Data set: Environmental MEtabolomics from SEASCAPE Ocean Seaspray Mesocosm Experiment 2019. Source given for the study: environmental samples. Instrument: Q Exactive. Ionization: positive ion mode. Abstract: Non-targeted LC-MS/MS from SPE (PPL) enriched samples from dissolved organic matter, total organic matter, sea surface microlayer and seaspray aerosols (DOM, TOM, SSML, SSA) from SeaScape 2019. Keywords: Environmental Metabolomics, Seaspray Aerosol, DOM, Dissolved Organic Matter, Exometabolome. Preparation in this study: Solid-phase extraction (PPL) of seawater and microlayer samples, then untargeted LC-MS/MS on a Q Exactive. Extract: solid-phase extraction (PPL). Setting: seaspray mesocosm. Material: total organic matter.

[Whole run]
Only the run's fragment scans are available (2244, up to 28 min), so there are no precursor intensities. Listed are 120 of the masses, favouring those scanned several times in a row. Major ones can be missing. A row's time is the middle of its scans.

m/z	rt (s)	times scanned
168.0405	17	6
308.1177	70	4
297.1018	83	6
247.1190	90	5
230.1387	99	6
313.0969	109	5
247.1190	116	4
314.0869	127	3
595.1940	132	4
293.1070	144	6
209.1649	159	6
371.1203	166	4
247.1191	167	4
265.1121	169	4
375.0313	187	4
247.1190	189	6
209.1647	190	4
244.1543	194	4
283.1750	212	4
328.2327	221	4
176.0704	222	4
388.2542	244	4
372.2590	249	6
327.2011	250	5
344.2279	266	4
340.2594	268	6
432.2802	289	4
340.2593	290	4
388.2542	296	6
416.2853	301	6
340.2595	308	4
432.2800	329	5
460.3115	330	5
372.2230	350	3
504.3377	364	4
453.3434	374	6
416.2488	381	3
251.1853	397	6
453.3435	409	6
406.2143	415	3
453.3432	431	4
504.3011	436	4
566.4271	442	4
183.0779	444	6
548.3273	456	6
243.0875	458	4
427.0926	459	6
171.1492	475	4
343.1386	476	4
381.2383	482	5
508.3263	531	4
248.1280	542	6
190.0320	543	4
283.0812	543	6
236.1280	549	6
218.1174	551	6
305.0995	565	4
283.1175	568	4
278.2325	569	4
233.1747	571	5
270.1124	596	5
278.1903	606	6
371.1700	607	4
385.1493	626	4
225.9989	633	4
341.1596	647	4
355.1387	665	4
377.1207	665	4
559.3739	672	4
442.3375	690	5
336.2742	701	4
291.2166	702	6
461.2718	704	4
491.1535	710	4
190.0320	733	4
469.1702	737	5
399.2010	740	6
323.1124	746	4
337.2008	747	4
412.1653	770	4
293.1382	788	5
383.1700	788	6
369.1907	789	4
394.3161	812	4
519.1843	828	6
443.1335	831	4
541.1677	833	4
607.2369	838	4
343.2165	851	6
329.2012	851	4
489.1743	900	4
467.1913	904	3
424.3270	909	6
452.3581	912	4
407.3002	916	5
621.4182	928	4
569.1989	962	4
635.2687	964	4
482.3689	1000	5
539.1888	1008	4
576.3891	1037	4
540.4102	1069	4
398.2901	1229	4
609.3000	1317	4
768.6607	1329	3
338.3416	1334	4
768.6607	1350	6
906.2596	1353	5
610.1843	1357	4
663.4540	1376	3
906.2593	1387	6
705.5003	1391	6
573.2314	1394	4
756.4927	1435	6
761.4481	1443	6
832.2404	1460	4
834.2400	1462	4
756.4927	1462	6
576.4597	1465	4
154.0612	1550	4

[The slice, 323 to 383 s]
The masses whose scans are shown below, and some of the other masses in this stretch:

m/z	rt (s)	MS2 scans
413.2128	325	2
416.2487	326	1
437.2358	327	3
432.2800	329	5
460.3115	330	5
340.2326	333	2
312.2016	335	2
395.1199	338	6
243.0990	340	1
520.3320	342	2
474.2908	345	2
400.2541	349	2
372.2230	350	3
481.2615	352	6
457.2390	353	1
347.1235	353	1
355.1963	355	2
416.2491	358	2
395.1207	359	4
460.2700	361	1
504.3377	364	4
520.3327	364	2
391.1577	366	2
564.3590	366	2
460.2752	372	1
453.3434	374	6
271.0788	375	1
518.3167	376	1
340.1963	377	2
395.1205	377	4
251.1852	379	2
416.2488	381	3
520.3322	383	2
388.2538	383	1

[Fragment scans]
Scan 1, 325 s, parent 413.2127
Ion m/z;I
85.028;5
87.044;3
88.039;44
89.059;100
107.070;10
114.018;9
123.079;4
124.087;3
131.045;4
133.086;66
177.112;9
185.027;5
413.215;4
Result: Ion formula probably C16H33N2O10+.
Possible structures for C16H32N2O10 [M+H]+ (probability): 16% NC(=O)NC(=O)OCCOCCOCCOCCOCCOCCOCCO (in silico); 84% other
Peak formulas, by exact mass: 85.028 = C4H5O2+; 88.039 = C3H6NO2+; 89.059 = C4H9O2+; 107.070 = C4H11O3+; 114.018 = C4H4NO3+; 131.045 = C4H7N2O3+; 133.086 = C6H13O3+; 177.112 = C8H17O4+; 413.215 = C16H33N2O10+ precursor

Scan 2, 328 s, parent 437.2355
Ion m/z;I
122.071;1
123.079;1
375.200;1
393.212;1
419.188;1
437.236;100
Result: Ion formula probably C18H38NaO10+. A better scan would help confirm this.
Peak formulas, by exact mass: 123.079 = C8H11O+; 437.236 = C18H38NaO10+ precursor

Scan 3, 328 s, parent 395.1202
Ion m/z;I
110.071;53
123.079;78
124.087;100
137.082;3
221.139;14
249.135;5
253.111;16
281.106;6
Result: Fragments with one fitting formula: 124.087 C6H10N3+, 110.071 C5H8N3+. Ranked ion formulas (unconfirmed): C17H23N4O3S2+, score 0.42. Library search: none.

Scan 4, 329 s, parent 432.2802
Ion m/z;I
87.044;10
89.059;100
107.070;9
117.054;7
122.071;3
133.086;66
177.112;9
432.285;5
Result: [M+NH4]+ of C18H38O10, probably Nonaethylene glycol, OCCOCCOCCOCCOCCOCCOCCOCCOCCO. Likely class: Organooxygen compounds.
Possible structures for C18H38O10 [M+NH4]+ (probability): 85% Nonaethylene glycol, OCCOCCOCCOCCOCCOCCOCCOCCOCCO; 15% other
Peak formulas, by exact mass: 87.044 = C4H7O2+; 89.059 = C4H9O2+ (*CCOCCO); 107.070 = C4H11O3+ (*OCCOCCO); 117.054 = C5H9O3+; 133.086 = C6H13O3+ (*CCOCCOCCO); 177.112 = C8H17O4+ (*CCOCCOCCOCCO); 432.285 = C18H42NO10+ precursor

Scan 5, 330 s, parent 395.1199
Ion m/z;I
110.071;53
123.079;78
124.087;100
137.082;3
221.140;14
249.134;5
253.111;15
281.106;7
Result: Ranked ion formulas (unconfirmed): C16H19N4O8+, score 0.67. If right, neutral C16H18N4O8, [M+H]+. If C16H19N4O8+: peaks explained: 249.134 C12H17N4O2+, 124.087 C6H10N3+, 110.071 C5H8N3+. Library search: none.

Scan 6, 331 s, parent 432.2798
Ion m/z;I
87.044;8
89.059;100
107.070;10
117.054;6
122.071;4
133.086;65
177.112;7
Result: [M+NH4]+ of C18H38O10, probably Nonaethylene glycol, OCCOCCOCCOCCOCCOCCOCCOCCOCCO. Likely class: Organooxygen compounds.
Possible structures for C18H38O10 [M+NH4]+ (probability): 85% Nonaethylene glycol, OCCOCCOCCOCCOCCOCCOCCOCCOCCO; 15% other
Peak formulas, by exact mass: 87.044 = C4H7O2+; 89.059 = C4H9O2+ (*CCOCCO); 107.070 = C4H11O3+ (*OCCOCCO); 117.054 = C5H9O3+; 133.086 = C6H13O3+ (*CCOCCOCCO); 177.112 = C8H17O4+ (*CCOCCOCCOCCO)

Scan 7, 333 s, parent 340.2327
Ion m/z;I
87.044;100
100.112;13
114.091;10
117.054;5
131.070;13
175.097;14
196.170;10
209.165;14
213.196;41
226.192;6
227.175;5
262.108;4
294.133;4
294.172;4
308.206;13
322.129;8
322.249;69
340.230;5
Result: Ion formula probably C15H34NO7+. This spectrum alone may not be enough to confirm it.
Peak formulas, by exact mass: 87.044 = C4H7O2+; 117.054 = C5H9O3+; 131.070 = C6H11O3+; 175.097 = C8H15O4+; 196.170 = C12H22NO+; 308.206 = C14H30NO6+; 340.230 = C15H34NO7+ precursor

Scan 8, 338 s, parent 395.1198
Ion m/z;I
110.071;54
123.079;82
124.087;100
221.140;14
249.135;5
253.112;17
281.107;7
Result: Ranked ion formulas (unconfirmed): C16H19N4O8+, score 0.67. If right, neutral C16H18N4O8, [M+H]+. If C16H19N4O8+: fragments: 249.135 C12H17N4O2+, 124.087 C6H10N3+, 110.071 C5H8N3+. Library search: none.

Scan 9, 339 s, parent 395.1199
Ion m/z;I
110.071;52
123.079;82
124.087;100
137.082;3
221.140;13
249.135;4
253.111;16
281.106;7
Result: Ranked ion formulas (unconfirmed): C16H19N4O8+, score 0.67. If right, neutral C16H18N4O8, [M+H]+. If C16H19N4O8+: fragment formulas: 249.135 C12H17N4O2+, 124.087 C6H10N3+, 110.071 C5H8N3+. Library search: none.

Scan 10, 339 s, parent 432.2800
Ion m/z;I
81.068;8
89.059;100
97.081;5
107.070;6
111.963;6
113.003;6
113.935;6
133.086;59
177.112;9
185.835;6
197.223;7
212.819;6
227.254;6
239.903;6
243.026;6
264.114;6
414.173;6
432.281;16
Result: Ion formula probably C18H42NO10+. A better scan would help confirm this.
Peak formulas, by exact mass: 89.059 = C4H9O2+; 107.070 = C4H11O3+; 133.086 = C6H13O3+; 177.112 = C8H17O4+; 432.281 = C18H42NO10+ precursor

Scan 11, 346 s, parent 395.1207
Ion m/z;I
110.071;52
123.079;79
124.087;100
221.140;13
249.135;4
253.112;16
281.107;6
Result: Ranked ion formulas (unconfirmed): C17H23N4O3S2+, score 0.52. If right, neutral C17H22N4O3S2, [M+H]+. If C17H23N4O3S2+: assigned product ions: 281.107 C12H17N4O2S+, 253.112 C11H17N4OS+, 249.135 C12H17N4O2+, 124.087 C6H10N3+, 110.071 C5H8N3+. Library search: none.

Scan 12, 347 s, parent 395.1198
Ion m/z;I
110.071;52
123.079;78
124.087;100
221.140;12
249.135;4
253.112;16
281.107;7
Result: Ranked ion formulas (unconfirmed): C16H19N4O8+, score 0.66. If right, neutral C16H18N4O8, [M+H]+. If C16H19N4O8+: assigned product ions: 249.135 C12H17N4O2+, 124.087 C6H10N3+, 110.071 C5H8N3+. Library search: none.

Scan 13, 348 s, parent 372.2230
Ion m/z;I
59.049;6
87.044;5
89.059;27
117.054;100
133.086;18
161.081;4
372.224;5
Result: [M+NH4]+ of C15H30O9, probably COC(=O)COCCOCCOCCOCCOCCOCCO. Likely class: Carboxylic acids and derivatives.
Possible structures for C15H30O9 [M+NH4]+ (probability): 73% COC(=O)COCCOCCOCCOCCOCCOCCO; 5% O=C(O)CCOCCOCCOCCOCCOCCOCCO; 22% other
Peak formulas, by exact mass: 59.049 = C3H7O+; 87.044 = C4H7O2+; 89.059 = C4H9O2+ (*CCOCCO); 117.054 = C5H9O3+; 133.086 = C6H13O3+ (*CCOCCOCCO); 161.081 = C7H13O4+; 372.224 = C15H34NO9+ precursor

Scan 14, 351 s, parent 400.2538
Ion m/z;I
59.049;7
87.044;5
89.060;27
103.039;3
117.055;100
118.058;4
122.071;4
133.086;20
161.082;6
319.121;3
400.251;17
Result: C17H38NO9+; most likely C17H34O9 as [M+NH4]+. No structure assigned.
Possible structures for C17H34O9 [M+NH4]+ (probability): 50% CCOCCOCCOCCOCCOCCOCCOCC(=O)OC; 14% CCOC(=O)CCOCCOCCOCCOCCOCCOCCO; 36% other
Peak formulas, by exact mass: 59.049 = C3H7O+; 87.044 = C4H7O2+; 89.060 = C4H9O2+; 117.055 = C5H9O3+; 133.086 = C6H13O3+; 161.082 = C7H13O4+; 400.251 = C17H38NO9+ precursor

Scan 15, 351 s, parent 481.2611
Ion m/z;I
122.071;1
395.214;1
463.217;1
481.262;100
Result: Ion formula probably C20H42NaO11+. A better scan would help confirm this.

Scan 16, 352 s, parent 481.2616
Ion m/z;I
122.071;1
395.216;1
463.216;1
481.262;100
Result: Ion formula probably C20H42NaO11+. A better scan would help confirm this.

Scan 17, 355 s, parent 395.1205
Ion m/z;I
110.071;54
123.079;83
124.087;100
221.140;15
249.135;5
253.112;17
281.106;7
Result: Ranked ion formulas (unconfirmed): C17H23N4O3S2+, score 0.64. If right, neutral C17H22N4O3S2, [M+H]+. If C17H23N4O3S2+: fragment formulas: 281.106 C12H17N4O2S+, 253.112 C11H17N4OS+, 249.135 C12H17N4O2+, 124.087 C6H10N3+, 110.071 C5H8N3+. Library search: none.

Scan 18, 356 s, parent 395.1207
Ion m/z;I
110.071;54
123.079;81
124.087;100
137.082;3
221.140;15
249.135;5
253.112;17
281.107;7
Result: Ranked ion formulas (unconfirmed): C17H23N4O3S2+, score 0.61. If right, neutral C17H22N4O3S2, [M+H]+. If C17H23N4O3S2+: fragments: 281.107 C12H17N4O2S+, 253.112 C11H17N4OS+, 249.135 C12H17N4O2+, 124.087 C6H10N3+, 110.071 C5H8N3+. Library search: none.

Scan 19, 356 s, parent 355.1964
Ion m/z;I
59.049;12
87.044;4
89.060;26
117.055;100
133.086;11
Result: Tentatively COC(=O)COCCOCCOCCOCCOCCOCCO (C15H30O9, [M+H]+). Likely class: Carboxylic acids and derivatives.
Possible structures for C15H30O9 [M+H]+ (probability): 62% COC(=O)COCCOCCOCCOCCOCCOCCO; 38% other
Peak formulas, by exact mass: 59.049 = C3H7O+; 87.044 = C4H7O2+; 89.060 = C4H9O2+; 117.055 = C5H9O3+; 133.086 = C6H13O3+

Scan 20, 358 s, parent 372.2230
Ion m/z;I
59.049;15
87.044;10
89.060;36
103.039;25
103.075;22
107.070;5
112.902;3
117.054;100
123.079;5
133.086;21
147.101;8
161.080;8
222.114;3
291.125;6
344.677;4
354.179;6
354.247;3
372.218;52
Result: [M+NH4]+ of C15H30O9, probably COC(=O)COCCOCCOCCOCCOCCOCCO.
Possible structures for C15H30O9 [M+NH4]+ (probability): 70% COC(=O)COCCOCCOCCOCCOCCOCCO; 5% O=C(O)CCOCCOCCOCCOCCOCCOCCO; 25% other
Peak formulas, by exact mass: 59.049 = C3H7O+; 87.044 = C4H7O2+; 89.060 = C4H9O2+ (*CCOCCO); 103.039 = C4H7O3+; 103.075 = C5H11O2+; 107.070 = C4H11O3+; 117.054 = C5H9O3+; 133.086 = C6H13O3+ (*CCOCCOCCO); 147.101 = C7H15O3+; 161.080 = C7H13O4+

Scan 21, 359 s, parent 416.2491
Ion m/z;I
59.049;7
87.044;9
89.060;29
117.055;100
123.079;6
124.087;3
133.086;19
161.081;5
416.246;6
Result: [M+NH4]+ of C17H34O10, probably COC(=O)COCCOCCOCCOCCOCCOCCOCCO.
Possible structures for C17H34O10 [M+NH4]+ (probability): 70% COC(=O)COCCOCCOCCOCCOCCOCCOCCO; 4% O=C(O)CCOCCOCCOCCOCCOCCOCCOCCO; 26% other
Peak formulas, by exact mass: 59.049 = C3H7O+; 87.044 = C4H7O2+; 89.060 = C4H9O2+ (*CCOCCO); 117.055 = C5H9O3+; 133.086 = C6H13O3+ (*CCOCCOCCO); 161.081 = C7H13O4+; 416.246 = C17H38NO10+ precursor

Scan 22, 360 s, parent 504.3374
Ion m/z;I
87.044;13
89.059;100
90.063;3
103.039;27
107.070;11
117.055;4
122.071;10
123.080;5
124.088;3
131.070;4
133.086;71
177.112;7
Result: C22H50NO11+; most likely C22H46O11 as [M+NH4]+. No structure assigned.
Possible structures for C22H46O11 [M+NH4]+ (probability): 10% CCOCCOCCOCCOCCOCCOCCOCCOCCOCCOCCO; 7% OCCOCCOCCOCCOCCCCOCCOCCOCCOCCOCCO; 83% other
Peak formulas, by exact mass: 87.044 = C4H7O2+; 89.059 = C4H9O2+; 103.039 = C4H7O3+; 107.070 = C4H11O3+; 117.055 = C5H9O3+; 123.080 = C8H11O+; 133.086 = C6H13O3+; 177.112 = C8H17O4+

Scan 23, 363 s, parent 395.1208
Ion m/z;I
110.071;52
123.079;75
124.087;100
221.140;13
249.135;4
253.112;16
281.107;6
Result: Fragments with one fitting formula: 124.087 C6H10N3+, 110.071 C5H8N3+. Ranked ion formulas (unconfirmed): C17H23N4O3S2+, score 0.46. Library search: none.

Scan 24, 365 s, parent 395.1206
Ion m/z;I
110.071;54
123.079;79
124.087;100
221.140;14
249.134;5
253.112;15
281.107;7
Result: Ranked ion formulas (unconfirmed): C17H23N4O3S2+, score 0.56. If right, neutral C17H22N4O3S2, [M+H]+. If C17H23N4O3S2+: fragment formulas: 281.107 C12H17N4O2S+, 253.112 C11H17N4OS+, 249.134 C12H17N4O2+, 124.087 C6H10N3+, 110.071 C5H8N3+. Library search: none.

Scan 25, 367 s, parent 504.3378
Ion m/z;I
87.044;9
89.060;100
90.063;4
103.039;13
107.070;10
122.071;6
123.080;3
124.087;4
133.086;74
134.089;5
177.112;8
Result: C22H50NO11+; most likely C22H46O11 as [M+NH4]+. No structure assigned. Likely class: Organooxygen compounds.
Possible structures for C22H46O11 [M+NH4]+ (probability): 10% CCOCCOCCOCCOCCOCCOCCOCCOCCOCCOCCO; 7% OCCOCCOCCOCCOCCCCOCCOCCOCCOCCOCCO; 83% other
Peak formulas, by exact mass: 87.044 = C4H7O2+; 89.060 = C4H9O2+; 103.039 = C4H7O3+; 107.070 = C4H11O3+; 133.086 = C6H13O3+; 177.112 = C8H17O4+

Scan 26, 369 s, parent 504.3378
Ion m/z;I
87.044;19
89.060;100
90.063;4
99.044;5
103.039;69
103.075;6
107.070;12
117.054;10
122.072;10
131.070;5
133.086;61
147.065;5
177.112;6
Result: C22H50NO11+; most likely C22H46O11 as [M+NH4]+. No structure assigned. Likely class: Organooxygen compounds.
Peak formulas, by exact mass: 87.044 = C4H7O2+; 89.060 = C4H9O2+; 99.044 = C5H7O2+; 103.039 = C4H7O3+; 103.075 = C5H11O2+; 107.070 = C4H11O3+; 117.054 = C5H9O3+; 122.072 = C8H10O+•; 131.070 = C6H11O3+; 133.086 = C6H13O3+; 147.065 = C6H11O4+; 177.112 = C8H17O4+

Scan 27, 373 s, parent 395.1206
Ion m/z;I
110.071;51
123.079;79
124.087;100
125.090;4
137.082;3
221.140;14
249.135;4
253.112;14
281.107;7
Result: Ranked ion formulas (unconfirmed): C17H23N4O3S2+, score 0.54. If right, neutral C17H22N4O3S2, [M+H]+. If C17H23N4O3S2+: assigned product ions: 281.107 C12H17N4O2S+, 253.112 C11H17N4OS+, 249.135 C12H17N4O2+, 124.087 C6H10N3+, 110.071 C5H8N3+. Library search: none.

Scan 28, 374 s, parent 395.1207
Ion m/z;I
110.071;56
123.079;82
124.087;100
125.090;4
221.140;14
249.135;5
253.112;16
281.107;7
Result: Fragments with one fitting formula: 124.087 C6H10N3+, 110.071 C5H8N3+. Ranked ion formulas (unconfirmed): C17H23N4O3S2+, score 0.42. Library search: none.

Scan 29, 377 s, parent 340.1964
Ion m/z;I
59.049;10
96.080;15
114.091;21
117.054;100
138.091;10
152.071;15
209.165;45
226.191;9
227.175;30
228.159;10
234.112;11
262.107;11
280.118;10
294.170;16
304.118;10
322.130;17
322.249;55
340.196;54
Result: Fragments with one fitting formula: 138.091 C8H12NO+, 117.054 C5H9O3+, 114.091 C6H12NO+, 96.080 C6H10N+. Formula: undetermined. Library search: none.

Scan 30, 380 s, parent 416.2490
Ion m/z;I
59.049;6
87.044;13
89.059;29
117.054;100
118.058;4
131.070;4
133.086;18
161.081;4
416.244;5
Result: [M+NH4]+ of C17H34O10, probably COC(=O)COCCOCCOCCOCCOCCOCCOCCO. Likely class: Carboxylic acids and derivatives.
Possible structures for C17H34O10 [M+NH4]+ (probability): 70% COC(=O)COCCOCCOCCOCCOCCOCCOCCO; 4% O=C(O)CCOCCOCCOCCOCCOCCOCCOCCO; 26% other
Peak formulas, by exact mass: 59.049 = C3H7O+; 87.044 = C4H7O2+; 89.059 = C4H9O2+ (*CCOCCO); 117.054 = C5H9O3+; 133.086 = C6H13O3+ (*CCOCCOCCO); 161.081 = C7H13O4+; 416.244 = C17H38NO10+ precursor

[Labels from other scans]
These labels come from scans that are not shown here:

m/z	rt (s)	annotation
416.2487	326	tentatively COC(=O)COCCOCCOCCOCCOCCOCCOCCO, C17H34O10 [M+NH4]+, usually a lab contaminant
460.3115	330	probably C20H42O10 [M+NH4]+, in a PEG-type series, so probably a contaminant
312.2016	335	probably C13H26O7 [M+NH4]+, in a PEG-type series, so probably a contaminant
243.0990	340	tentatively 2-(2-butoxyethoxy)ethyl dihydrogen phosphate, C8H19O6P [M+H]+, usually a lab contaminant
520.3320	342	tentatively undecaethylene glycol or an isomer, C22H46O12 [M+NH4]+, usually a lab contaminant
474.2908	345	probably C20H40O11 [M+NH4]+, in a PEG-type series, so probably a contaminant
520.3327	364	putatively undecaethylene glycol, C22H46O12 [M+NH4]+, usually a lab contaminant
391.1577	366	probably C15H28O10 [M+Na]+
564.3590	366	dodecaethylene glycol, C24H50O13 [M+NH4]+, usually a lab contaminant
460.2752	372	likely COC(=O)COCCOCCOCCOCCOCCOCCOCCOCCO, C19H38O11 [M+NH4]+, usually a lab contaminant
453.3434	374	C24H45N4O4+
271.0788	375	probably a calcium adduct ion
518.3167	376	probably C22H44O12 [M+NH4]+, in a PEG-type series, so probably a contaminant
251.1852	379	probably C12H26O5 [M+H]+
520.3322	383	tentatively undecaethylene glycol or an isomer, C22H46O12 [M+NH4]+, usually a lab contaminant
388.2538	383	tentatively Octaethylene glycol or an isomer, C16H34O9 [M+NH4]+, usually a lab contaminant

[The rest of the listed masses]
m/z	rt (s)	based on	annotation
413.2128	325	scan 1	tentatively C16H33N2O10+
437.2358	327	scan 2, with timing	probably [M+Na]+ of the molecule that gives 432.2800 (likely Nonaethylene glycol), usually a lab contaminant
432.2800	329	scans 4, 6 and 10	likely Nonaethylene glycol, C18H38O10 [M+NH4]+, usually a lab contaminant
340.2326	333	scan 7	tentatively C15H34NO7+
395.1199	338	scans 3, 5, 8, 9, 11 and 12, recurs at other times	no label (perhaps background, or a peak's tail)
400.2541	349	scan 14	probably C17H34O9 [M+NH4]+, in a PEG-type series, so probably a contaminant
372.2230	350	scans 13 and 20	likely COC(=O)COCCOCCOCCOCCOCCOCCO, C15H30O9 [M+NH4]+, usually a lab contaminant
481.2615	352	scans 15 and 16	tentatively C20H42NaO11+
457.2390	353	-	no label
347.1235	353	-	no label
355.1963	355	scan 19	tentatively COC(=O)COCCOCCOCCOCCOCCOCCO, C15H30O9 [M+H]+, usually a lab contaminant
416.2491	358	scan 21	likely COC(=O)COCCOCCOCCOCCOCCOCCOCCO, C17H34O10 [M+NH4]+, usually a lab contaminant
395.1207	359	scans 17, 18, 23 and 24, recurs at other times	no label (perhaps background, or a peak's tail)
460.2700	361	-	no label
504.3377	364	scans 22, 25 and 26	probably C22H46O11 [M+NH4]+, in a PEG-type series, so probably a contaminant
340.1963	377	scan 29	no label
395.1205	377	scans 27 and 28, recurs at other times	no label (perhaps background, or a peak's tail)
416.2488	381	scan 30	likely COC(=O)COCCOCCOCCOCCOCCOCCOCCO, C17H34O10 [M+NH4]+, usually a lab contaminant

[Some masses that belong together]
- At 329 s, 2 masses probably come from one molecule, likely Nonaethylene glycol (C18H38O10), usually a lab contaminant: 432.2800 [M+NH4]+ and 437.2358 [M+Na]+.